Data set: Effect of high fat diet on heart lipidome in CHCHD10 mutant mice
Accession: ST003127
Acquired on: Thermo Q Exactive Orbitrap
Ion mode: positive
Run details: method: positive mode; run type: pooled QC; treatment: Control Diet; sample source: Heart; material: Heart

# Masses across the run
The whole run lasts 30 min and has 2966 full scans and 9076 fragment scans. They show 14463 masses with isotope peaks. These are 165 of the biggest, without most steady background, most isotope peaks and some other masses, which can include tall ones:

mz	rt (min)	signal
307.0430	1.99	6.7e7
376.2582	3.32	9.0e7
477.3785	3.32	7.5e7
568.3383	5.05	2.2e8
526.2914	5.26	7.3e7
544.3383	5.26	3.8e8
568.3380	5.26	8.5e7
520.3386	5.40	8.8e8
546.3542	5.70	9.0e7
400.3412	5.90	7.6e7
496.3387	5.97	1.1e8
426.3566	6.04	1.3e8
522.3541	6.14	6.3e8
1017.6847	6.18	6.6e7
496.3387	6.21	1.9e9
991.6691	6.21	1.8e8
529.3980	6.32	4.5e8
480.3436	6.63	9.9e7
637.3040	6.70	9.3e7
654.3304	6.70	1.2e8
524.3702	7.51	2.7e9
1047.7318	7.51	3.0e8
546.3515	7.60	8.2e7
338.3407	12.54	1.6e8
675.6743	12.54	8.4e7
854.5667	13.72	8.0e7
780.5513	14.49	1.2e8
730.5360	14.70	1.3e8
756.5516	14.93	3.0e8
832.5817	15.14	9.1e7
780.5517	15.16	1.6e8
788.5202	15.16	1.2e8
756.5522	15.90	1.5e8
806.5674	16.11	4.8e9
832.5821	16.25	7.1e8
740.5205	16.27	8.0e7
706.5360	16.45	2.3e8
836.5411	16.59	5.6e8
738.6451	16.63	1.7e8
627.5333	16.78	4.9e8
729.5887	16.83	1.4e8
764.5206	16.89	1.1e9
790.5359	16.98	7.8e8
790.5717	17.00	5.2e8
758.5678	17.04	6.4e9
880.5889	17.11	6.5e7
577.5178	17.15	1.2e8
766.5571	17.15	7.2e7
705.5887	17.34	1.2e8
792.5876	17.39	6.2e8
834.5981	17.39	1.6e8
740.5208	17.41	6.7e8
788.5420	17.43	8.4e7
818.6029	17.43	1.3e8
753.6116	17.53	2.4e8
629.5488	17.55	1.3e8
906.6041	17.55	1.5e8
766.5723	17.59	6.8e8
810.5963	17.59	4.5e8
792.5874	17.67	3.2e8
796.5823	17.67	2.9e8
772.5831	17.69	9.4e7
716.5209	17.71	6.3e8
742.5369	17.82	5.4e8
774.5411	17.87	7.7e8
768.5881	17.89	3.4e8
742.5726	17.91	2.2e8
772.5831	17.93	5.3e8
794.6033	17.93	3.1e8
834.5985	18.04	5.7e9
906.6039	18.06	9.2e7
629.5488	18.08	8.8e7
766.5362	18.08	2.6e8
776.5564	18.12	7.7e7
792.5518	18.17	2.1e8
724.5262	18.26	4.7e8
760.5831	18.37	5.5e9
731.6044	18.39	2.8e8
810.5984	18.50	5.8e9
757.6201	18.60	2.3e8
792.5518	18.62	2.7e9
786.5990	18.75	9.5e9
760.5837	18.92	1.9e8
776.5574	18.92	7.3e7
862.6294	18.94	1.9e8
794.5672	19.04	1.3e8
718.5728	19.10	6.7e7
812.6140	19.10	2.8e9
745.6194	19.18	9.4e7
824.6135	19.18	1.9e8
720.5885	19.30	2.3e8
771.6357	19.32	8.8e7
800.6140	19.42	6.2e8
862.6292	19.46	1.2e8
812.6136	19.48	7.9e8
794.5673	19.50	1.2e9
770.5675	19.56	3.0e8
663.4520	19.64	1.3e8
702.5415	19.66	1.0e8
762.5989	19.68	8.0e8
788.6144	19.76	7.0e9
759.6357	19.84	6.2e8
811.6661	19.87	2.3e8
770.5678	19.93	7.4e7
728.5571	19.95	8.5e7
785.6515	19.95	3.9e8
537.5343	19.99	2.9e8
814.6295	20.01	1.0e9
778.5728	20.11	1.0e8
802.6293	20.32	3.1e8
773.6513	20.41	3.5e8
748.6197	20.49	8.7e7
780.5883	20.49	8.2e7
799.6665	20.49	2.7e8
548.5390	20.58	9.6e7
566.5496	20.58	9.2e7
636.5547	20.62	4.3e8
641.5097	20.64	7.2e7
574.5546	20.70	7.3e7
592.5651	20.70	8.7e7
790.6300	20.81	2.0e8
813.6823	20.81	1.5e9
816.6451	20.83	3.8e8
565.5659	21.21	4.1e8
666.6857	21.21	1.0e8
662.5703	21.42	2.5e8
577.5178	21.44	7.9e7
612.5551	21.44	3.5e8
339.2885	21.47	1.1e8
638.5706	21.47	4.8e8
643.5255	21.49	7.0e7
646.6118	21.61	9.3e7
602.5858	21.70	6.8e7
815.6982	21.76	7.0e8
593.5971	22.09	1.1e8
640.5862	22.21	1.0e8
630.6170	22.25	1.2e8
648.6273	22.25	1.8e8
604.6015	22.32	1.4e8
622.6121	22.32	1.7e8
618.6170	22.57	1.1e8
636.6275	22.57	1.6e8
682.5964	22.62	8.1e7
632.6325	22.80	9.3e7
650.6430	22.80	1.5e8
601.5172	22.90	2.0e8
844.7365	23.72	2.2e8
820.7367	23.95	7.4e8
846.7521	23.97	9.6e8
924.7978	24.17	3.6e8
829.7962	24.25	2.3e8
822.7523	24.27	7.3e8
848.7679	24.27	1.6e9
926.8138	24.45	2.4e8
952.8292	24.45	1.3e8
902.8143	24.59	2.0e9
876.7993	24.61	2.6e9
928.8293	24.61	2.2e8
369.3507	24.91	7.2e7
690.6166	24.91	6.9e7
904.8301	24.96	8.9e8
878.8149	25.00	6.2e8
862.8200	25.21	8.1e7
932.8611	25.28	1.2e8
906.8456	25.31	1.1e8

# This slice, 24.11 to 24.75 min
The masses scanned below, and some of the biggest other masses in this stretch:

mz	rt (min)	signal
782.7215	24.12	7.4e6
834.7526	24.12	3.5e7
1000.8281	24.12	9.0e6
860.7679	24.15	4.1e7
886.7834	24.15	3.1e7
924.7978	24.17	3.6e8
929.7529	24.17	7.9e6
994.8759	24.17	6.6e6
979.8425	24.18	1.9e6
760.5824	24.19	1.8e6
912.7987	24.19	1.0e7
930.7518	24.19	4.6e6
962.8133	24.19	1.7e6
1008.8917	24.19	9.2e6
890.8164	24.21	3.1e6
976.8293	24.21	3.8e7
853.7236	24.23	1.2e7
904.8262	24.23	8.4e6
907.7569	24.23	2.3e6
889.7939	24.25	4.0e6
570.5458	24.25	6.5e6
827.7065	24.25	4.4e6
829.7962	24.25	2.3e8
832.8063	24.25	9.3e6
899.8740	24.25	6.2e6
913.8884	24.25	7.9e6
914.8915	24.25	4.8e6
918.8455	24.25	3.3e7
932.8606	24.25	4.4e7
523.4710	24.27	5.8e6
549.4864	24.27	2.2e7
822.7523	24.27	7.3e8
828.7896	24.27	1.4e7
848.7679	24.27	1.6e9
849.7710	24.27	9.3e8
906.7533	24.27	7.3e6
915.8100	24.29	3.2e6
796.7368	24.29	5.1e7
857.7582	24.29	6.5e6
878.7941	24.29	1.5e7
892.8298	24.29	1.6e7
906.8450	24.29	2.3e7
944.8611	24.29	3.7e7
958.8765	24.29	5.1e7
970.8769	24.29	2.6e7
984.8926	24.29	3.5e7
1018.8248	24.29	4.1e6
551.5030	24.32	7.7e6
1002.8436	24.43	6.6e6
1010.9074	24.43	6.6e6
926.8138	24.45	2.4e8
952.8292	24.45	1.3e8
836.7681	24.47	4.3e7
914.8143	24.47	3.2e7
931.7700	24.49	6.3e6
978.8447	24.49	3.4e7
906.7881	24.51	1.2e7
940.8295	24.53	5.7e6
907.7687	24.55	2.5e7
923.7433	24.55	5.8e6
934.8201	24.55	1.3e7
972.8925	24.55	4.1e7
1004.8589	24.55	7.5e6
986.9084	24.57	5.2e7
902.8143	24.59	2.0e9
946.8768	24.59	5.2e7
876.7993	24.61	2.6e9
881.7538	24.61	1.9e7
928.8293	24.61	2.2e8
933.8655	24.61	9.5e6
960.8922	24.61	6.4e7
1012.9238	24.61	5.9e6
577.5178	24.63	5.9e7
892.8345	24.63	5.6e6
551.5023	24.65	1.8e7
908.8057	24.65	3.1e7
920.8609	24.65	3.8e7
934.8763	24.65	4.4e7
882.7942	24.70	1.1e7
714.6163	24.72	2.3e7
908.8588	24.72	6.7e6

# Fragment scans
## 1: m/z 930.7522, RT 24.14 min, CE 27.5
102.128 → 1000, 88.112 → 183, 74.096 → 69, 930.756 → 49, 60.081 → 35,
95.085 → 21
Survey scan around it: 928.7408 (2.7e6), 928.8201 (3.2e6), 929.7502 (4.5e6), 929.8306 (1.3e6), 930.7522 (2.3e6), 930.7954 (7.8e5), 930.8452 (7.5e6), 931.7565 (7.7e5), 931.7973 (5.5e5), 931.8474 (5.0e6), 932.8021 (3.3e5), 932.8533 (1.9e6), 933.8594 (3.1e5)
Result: Fragments with one fitting formula: 102.128 C6H16N+, 88.112 C5H14N+, 74.096 C4H12N+. The spectrum may be mixed.

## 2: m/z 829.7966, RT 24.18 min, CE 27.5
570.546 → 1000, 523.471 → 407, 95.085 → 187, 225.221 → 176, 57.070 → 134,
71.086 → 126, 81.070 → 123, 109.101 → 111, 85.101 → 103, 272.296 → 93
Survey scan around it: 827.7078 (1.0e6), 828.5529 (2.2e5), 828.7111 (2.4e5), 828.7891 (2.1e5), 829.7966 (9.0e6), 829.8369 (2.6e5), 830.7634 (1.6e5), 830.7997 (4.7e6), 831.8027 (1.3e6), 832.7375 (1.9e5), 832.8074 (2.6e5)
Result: Fragments with one fitting formula: 109.101 C8H13+, 95.085 C7H11+, 81.070 C6H9+, 71.086 C5H11+, 57.070 C4H9+.

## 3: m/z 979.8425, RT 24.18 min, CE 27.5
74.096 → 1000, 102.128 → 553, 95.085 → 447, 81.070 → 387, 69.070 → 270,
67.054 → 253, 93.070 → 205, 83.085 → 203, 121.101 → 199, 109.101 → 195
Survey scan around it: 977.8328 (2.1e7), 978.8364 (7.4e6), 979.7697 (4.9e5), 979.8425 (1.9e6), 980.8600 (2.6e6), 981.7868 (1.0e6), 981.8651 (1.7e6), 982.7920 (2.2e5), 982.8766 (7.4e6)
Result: Best ion formula, uncertain: C62H111N2O6+. Another ion of the same compound would help confirm this. Confidence 0.80.

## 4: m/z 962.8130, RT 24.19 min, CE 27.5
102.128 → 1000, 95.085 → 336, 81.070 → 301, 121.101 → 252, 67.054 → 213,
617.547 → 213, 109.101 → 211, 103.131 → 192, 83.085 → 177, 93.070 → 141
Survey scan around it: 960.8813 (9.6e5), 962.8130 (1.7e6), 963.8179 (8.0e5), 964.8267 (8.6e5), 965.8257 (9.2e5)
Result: Best ion formula, uncertain: C62H108NO6+. Confidence 0.56.

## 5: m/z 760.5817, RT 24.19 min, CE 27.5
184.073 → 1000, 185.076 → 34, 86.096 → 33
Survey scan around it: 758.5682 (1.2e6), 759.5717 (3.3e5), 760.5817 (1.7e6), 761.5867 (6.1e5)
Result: Probably PC 34:1, C42H82NO8P, as [M+H]+. Confidence 0.89.

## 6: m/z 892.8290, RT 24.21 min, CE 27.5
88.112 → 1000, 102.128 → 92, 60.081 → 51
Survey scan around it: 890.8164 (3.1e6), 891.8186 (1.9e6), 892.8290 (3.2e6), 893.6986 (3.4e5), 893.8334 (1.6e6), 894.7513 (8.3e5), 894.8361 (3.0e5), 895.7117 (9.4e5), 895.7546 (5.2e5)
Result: Peaks explained: 102.128 C6H16N+, 88.112 C5H14N+, 60.081 C3H10N+. Best ion formula, uncertain: C56H110NO6+. Confidence 0.76.

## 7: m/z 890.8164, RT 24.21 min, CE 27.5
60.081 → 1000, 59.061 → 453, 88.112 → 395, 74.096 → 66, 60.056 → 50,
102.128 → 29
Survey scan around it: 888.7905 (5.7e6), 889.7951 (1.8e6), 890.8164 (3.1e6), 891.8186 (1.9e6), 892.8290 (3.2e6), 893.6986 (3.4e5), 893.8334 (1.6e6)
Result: Best ion formula, uncertain: C56H108NO6+. A better scan would help confirm this. Confidence 0.82.

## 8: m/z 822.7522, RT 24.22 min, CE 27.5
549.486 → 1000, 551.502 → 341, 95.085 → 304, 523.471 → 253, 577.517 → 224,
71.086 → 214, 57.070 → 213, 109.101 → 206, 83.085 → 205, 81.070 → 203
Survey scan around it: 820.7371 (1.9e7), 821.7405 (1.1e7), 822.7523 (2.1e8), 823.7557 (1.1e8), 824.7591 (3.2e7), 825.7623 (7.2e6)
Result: Lipid: TG 48:1 (C51H96O6, [M+NH4]+). Sum composition; the individual chains are not resolved.

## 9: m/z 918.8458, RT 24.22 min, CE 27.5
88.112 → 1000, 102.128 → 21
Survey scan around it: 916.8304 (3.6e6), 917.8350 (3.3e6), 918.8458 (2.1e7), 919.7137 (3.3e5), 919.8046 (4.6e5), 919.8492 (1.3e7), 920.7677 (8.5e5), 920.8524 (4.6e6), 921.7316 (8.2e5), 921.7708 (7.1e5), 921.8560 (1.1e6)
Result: Best ion formula, uncertain: C58H112NO6+. Confidence 0.87. Likely class: Glycerolipids.

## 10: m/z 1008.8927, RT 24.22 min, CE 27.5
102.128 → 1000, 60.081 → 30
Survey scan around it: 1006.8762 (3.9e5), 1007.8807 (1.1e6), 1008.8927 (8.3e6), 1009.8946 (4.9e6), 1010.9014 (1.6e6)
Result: Ion formula C65H118NO6+; adduct and structure open. Confidence 0.95. Likely class: Glycerolipids.

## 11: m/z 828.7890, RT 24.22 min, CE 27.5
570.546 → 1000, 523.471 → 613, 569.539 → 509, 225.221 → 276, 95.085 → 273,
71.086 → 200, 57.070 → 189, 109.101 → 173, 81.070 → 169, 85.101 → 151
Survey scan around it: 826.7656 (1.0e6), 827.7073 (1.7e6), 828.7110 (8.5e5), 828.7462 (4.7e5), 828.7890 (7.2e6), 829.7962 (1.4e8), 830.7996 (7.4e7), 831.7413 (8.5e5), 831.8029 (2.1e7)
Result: Fragments with one fitting formula: 109.101 C8H13+, 95.085 C7H11+, 81.070 C6H9+, 71.086 C5H11+, 57.070 C4H9+.

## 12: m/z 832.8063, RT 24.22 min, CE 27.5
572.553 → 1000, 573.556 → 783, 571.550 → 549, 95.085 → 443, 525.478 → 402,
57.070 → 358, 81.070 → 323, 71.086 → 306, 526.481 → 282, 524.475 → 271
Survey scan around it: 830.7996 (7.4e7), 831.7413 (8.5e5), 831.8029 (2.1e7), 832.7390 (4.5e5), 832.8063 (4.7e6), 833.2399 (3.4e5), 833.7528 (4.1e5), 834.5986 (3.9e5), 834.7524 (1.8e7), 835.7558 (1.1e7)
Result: Fragments with one fitting formula: 95.085 C7H11+, 81.070 C6H9+, 71.086 C5H11+, 57.070 C4H9+.

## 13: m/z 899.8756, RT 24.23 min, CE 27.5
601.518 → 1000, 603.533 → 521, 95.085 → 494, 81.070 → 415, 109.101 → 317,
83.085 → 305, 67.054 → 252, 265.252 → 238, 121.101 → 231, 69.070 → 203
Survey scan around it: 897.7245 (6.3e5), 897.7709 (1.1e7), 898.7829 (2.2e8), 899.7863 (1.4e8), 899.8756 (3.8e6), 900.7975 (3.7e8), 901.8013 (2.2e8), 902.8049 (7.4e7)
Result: Fragments with one fitting formula: 109.101 C8H13+, 95.085 C7H11+, 83.085 C6H11+, 81.070 C6H9+, 67.054 C5H7+. The spectrum may be mixed.

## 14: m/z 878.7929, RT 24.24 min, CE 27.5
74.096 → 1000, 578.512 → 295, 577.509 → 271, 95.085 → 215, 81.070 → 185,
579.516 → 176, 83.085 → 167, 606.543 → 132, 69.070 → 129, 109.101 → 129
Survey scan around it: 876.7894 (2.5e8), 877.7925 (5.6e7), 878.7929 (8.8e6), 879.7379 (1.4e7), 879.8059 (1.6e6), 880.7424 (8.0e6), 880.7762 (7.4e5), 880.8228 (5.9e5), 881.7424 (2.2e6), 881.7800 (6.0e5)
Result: Fragments with one fitting formula: 95.085 C7H11+, 83.085 C6H11+, 81.070 C6H9+, 74.096 C4H12N+, 69.070 C5H9+.

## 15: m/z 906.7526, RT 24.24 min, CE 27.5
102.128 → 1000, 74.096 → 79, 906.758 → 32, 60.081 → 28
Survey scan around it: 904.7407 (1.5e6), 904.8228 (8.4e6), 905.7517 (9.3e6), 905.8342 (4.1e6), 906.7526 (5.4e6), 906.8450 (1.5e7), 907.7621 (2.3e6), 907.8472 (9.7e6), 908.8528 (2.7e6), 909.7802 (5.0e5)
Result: Best ion formula, uncertain: C58H100NO6+. A better scan would help confirm this. Confidence 0.87. The spectrum may be mixed.

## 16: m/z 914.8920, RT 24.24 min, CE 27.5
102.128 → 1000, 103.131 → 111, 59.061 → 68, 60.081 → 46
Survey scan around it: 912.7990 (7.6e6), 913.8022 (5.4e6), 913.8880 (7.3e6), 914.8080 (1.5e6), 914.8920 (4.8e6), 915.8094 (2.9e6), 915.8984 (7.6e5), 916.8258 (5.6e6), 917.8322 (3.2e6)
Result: Fragments with one fitting formula: 102.128 C6H16N+, 59.061 C2H7N2+.

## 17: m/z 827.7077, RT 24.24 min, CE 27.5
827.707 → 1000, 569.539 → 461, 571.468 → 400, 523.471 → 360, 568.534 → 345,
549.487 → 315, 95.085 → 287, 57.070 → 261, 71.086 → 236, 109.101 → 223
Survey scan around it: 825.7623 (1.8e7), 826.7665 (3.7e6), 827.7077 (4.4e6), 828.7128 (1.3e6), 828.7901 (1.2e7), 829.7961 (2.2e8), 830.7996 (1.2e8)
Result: Appears at about the same time as scan 8, and the two masses fit one molecule, C51H96O6, as [M+NH4]+ there and [M+Na]+ here. Without that clue: Fragments with one fitting formula: 109.101 C8H13+, 95.085 C7H11+, 71.086 C5H11+, 57.070 C4H9+.

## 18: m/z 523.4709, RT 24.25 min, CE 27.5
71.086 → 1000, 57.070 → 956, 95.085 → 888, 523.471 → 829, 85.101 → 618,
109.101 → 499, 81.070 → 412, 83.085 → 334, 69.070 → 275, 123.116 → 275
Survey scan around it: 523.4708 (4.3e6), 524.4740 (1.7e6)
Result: Elutes with scan 8, which has this ion among its fragments, so it may be a piece formed before the scan. From this scan alone: Ion formula C33H63O4+; adduct and structure open. Confidence 1.00. Likely class: Glycerolipids.

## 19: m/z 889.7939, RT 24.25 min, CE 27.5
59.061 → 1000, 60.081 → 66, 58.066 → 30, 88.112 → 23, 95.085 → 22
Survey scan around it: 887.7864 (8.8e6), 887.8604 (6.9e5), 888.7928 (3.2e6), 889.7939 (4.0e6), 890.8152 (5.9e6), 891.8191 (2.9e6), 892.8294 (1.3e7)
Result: Ion formula C55H105N2O6+; adduct and structure open. Another ion of the same compound would help confirm this. Confidence 0.94.

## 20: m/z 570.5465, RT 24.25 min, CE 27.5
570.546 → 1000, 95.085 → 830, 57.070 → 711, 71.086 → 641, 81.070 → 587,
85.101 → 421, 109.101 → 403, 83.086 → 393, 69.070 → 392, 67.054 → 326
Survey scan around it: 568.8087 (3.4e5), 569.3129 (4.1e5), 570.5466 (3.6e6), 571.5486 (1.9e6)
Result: Fragments with one fitting formula: 95.085 C7H11+, 85.101 C6H13+, 81.070 C6H9+, 71.086 C5H11+, 57.070 C4H9+.

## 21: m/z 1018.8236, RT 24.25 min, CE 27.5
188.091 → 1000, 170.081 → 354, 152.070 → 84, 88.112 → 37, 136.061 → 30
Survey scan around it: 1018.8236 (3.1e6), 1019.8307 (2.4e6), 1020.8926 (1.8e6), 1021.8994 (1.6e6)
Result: Fragments with one fitting formula: 170.081 C8H12NO3+, 152.070 C8H10NO2+.

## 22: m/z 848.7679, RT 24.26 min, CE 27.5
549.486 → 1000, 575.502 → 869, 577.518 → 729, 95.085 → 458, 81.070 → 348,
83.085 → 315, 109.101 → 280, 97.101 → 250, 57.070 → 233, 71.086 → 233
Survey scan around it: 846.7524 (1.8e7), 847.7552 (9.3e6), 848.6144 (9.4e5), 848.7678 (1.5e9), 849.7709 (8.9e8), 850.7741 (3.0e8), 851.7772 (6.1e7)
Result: Assigned product ions: 577.518 C37H69O4+, 575.502 C37H67O4+, 549.486 C35H65O4+, 95.085 C7H11+, 83.085 C6H11+, 81.070 C6H9+. Lipid: TG 50:2 (C53H98O6, [M+NH4]+). Sum composition; the individual chains are not resolved.

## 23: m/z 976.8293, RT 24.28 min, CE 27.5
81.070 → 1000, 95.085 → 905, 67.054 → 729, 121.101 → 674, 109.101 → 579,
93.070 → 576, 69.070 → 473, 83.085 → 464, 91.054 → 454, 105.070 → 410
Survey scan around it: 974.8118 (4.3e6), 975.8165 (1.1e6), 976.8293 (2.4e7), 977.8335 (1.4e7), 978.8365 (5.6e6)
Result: Assigned ions: 121.101 C9H13+, 95.085 C7H11+, 81.070 C6H9+, 67.054 C5H7+. Ion formula C63H110NO6+; adduct and structure open. Confidence 0.99. Likely class: Glycerolipids.

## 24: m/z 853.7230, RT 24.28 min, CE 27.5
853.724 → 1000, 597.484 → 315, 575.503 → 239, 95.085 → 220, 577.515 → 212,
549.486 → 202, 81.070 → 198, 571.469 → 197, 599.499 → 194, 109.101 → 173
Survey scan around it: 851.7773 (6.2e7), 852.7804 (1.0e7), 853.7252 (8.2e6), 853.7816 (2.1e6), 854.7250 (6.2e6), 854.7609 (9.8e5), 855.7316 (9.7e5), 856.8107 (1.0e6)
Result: Comes out with scan 22, and together they fit one molecule, C53H98O6, as [M+NH4]+ there and [M+Na]+ here. That would make the ion C53H98NaO6+.

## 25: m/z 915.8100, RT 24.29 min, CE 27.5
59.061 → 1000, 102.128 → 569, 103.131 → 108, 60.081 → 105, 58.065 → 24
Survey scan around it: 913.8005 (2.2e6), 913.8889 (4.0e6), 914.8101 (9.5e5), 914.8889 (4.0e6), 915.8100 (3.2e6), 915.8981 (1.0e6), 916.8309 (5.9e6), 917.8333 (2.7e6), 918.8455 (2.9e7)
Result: Ion formula C57H107N2O6+; adduct and structure open. Another ion of the same compound would help confirm this. Confidence 0.94.

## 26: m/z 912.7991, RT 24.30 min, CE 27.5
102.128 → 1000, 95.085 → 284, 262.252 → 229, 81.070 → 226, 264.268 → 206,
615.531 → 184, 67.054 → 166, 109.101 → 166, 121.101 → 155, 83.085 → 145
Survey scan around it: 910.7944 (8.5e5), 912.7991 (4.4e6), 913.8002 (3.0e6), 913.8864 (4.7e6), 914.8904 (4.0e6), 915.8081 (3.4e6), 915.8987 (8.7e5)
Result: Ion formula C58H106NO6+; adduct and structure open. Confidence 0.99. Likely class: Glycerolipids.

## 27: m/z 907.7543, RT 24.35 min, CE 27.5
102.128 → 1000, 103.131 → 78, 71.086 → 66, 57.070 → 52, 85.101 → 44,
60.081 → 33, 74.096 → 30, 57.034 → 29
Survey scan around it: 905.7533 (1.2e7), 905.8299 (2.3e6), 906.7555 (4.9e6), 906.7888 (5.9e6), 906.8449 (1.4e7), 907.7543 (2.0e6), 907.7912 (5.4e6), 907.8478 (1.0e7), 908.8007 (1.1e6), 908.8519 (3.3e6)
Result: Fragments with one fitting formula: 102.128 C6H16N+, 71.086 C5H11+, 57.070 C4H9+. The spectrum may be mixed.

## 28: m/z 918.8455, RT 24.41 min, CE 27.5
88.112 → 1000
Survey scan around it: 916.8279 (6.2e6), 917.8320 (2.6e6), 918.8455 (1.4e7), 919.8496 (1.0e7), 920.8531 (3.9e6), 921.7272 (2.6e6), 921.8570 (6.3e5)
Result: Best ion formula, uncertain: C58H112NO6+. Confidence 0.89. Likely class: Glycerolipids.

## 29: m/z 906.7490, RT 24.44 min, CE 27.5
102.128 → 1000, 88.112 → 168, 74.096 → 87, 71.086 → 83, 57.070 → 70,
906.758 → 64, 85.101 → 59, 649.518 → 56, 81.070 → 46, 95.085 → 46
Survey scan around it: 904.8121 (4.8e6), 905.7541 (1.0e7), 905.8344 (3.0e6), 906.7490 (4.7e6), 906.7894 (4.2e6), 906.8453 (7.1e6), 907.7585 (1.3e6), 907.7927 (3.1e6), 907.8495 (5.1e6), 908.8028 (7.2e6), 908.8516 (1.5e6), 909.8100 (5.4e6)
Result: Best ion formula, uncertain: C58H100NO6+. Confidence 0.89. The spectrum may be mixed.

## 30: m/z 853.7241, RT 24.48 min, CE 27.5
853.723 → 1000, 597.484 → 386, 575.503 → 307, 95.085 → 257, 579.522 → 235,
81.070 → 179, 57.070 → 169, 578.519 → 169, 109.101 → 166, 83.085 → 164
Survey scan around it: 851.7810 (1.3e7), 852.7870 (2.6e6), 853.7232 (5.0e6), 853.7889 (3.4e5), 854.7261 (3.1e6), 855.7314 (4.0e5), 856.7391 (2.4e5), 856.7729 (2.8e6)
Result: This mass peaks at the same time as that of scan 22, and the two masses fit one molecule, C53H98O6, as [M+NH4]+ there and [M+Na]+ here. The ion is then C53H98NaO6+.

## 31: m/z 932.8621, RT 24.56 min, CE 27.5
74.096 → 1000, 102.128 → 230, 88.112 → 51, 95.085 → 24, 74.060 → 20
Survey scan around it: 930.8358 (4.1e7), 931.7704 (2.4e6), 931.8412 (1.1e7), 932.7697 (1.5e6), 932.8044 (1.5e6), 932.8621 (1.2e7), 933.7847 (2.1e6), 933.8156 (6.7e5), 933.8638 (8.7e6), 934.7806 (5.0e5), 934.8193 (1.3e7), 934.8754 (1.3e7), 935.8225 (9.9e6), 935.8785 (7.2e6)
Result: Ion formula C59H114NO6+; adduct and structure open. Confidence 0.96. Likely class: Glycerolipids.

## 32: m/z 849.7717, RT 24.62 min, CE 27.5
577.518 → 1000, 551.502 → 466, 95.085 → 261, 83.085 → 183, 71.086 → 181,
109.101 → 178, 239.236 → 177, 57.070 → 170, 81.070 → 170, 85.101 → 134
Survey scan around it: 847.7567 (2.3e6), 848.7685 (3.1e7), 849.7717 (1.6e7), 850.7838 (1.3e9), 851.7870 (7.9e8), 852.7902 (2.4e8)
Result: Best ion formula, uncertain: C53H102NO6+.

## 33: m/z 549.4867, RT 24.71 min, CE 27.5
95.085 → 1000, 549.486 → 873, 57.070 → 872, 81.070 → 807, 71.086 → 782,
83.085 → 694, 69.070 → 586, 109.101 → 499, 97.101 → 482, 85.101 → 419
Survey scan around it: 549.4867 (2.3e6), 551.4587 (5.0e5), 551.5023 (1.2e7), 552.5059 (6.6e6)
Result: This mass peaks at the same time as that of scan 8, whose fragments include this mass, so it may be a piece formed before the scan. From this scan alone: Peaks explained: 95.085 C7H11+, 83.085 C6H11+, 81.070 C6H9+, 71.086 C5H11+, 69.070 C5H9+, 57.070 C4H9+. Ion formula C35H65O4+; adduct and structure open. Confidence 1.00. Likely class: Glycerolipids.

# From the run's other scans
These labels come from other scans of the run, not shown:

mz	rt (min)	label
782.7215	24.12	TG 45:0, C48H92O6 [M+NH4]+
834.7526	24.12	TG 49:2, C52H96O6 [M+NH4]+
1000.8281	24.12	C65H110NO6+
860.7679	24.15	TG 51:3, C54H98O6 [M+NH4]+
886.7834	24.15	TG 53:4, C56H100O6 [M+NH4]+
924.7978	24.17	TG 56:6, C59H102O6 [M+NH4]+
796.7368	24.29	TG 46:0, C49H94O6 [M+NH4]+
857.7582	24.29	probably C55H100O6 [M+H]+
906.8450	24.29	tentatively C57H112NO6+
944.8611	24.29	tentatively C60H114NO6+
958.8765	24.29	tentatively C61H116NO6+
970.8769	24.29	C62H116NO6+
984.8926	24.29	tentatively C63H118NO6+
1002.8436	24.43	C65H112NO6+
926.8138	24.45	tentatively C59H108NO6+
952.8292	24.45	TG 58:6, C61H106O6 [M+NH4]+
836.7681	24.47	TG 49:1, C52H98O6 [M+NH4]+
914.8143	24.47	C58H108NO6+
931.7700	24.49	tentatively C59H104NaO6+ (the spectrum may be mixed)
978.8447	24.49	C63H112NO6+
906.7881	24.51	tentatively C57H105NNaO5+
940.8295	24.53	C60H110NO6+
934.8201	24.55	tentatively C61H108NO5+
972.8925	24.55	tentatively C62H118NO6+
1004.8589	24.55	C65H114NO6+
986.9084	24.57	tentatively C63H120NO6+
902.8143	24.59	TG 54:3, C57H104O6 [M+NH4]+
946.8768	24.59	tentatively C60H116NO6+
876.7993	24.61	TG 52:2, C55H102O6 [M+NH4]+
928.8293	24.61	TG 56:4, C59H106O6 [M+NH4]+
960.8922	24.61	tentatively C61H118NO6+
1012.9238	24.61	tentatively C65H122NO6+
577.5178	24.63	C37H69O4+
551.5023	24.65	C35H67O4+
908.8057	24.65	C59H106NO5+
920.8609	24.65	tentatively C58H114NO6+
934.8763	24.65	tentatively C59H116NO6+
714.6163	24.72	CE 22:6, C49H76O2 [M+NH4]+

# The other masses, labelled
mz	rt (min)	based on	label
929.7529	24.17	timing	probably [M+Na]+ of the molecule that gives 924.7978 (TG 56:6)
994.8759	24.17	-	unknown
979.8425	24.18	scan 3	tentatively C62H111N2O6+
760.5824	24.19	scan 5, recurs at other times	likely PC 34:1, C42H82NO8P [M+H]+ (perhaps background, or a peak's tail)
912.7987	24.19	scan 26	C58H106NO6+
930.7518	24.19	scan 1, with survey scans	probably an isotope peak of 929.7529
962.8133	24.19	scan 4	tentatively C62H108NO6+
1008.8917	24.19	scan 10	C65H118NO6+
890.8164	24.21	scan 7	tentatively C56H108NO6+
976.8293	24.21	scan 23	C63H110NO6+
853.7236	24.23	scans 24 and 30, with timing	probably [M+Na]+ of the molecule that gives 848.7679 (TG 50:2)
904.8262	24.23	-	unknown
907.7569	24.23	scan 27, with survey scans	probably an isotope peak of 905.7535
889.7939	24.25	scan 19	probably C55H105N2O6+
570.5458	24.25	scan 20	unknown
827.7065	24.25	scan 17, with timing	probably [M+Na]+ of the molecule that gives 822.7523 (TG 48:1)
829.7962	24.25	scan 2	unknown
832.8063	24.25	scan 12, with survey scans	probably an isotope peak of 829.7962
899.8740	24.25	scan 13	unknown
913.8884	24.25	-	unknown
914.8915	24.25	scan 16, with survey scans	probably an isotope peak of 913.8884
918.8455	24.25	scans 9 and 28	tentatively C58H112NO6+
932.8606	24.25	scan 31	C59H114NO6+
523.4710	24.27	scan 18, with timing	C33H63O4+, probably an in-source fragment of the molecule that gives 822.7523 (TG 48:1)
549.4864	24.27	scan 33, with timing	C35H65O4+, probably an in-source fragment of the molecule that gives 848.7679 (TG 50:2)
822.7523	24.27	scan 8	TG 48:1, C51H96O6 [M+NH4]+
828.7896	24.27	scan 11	unknown
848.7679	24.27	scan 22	TG 50:2, C53H98O6 [M+NH4]+
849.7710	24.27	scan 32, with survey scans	probably an isotope peak of 848.7679
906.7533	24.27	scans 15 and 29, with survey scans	probably an isotope peak of 905.7535, and not the ion that its scan alone suggests
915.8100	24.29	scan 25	probably C57H107N2O6+
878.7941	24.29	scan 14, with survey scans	probably an isotope peak of 874.7833
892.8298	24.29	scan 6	tentatively C56H110NO6+
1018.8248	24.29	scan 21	unknown
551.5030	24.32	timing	probably an in-source fragment of the molecule that gives 822.7523 (TG 48:1)
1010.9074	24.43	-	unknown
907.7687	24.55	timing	probably [M+Na]+ of the molecule that gives 902.8143 (TG 54:3)
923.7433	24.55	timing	probably [M+K]+ of the molecule that gives 902.8143 (TG 54:3)
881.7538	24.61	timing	probably [M+Na]+ of the molecule that gives 876.7993 (TG 52:2)
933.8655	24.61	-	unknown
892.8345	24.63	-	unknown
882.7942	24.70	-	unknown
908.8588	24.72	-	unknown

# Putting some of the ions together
- At 24.17 min, 2 masses probably come from one molecule, TG 56:6 (C59H102O6): 924.7978 [M+NH4]+ and 929.7529 [M+Na]+.
- At 24.27 min, 3 masses probably come from one molecule, TG 50:2 (C53H98O6): 848.7679 [M+NH4]+, 853.7236 [M+Na]+ and 549.4864 fragment.
- At 24.27 min, 4 masses probably come from one molecule, TG 48:1 (C51H96O6): 822.7523 [M+NH4]+, 827.7065 [M+Na]+, 523.4710 fragment and 551.5030 fragment.
- At 24.59 min, 3 masses probably come from one molecule, TG 54:3 (C57H104O6): 902.8143 [M+NH4]+, 907.7687 [M+Na]+ and 923.7433 [M+K]+.
- At 24.61 min, 2 masses probably come from one molecule, TG 52:2 (C55H102O6): 876.7993 [M+NH4]+ and 881.7538 [M+Na]+.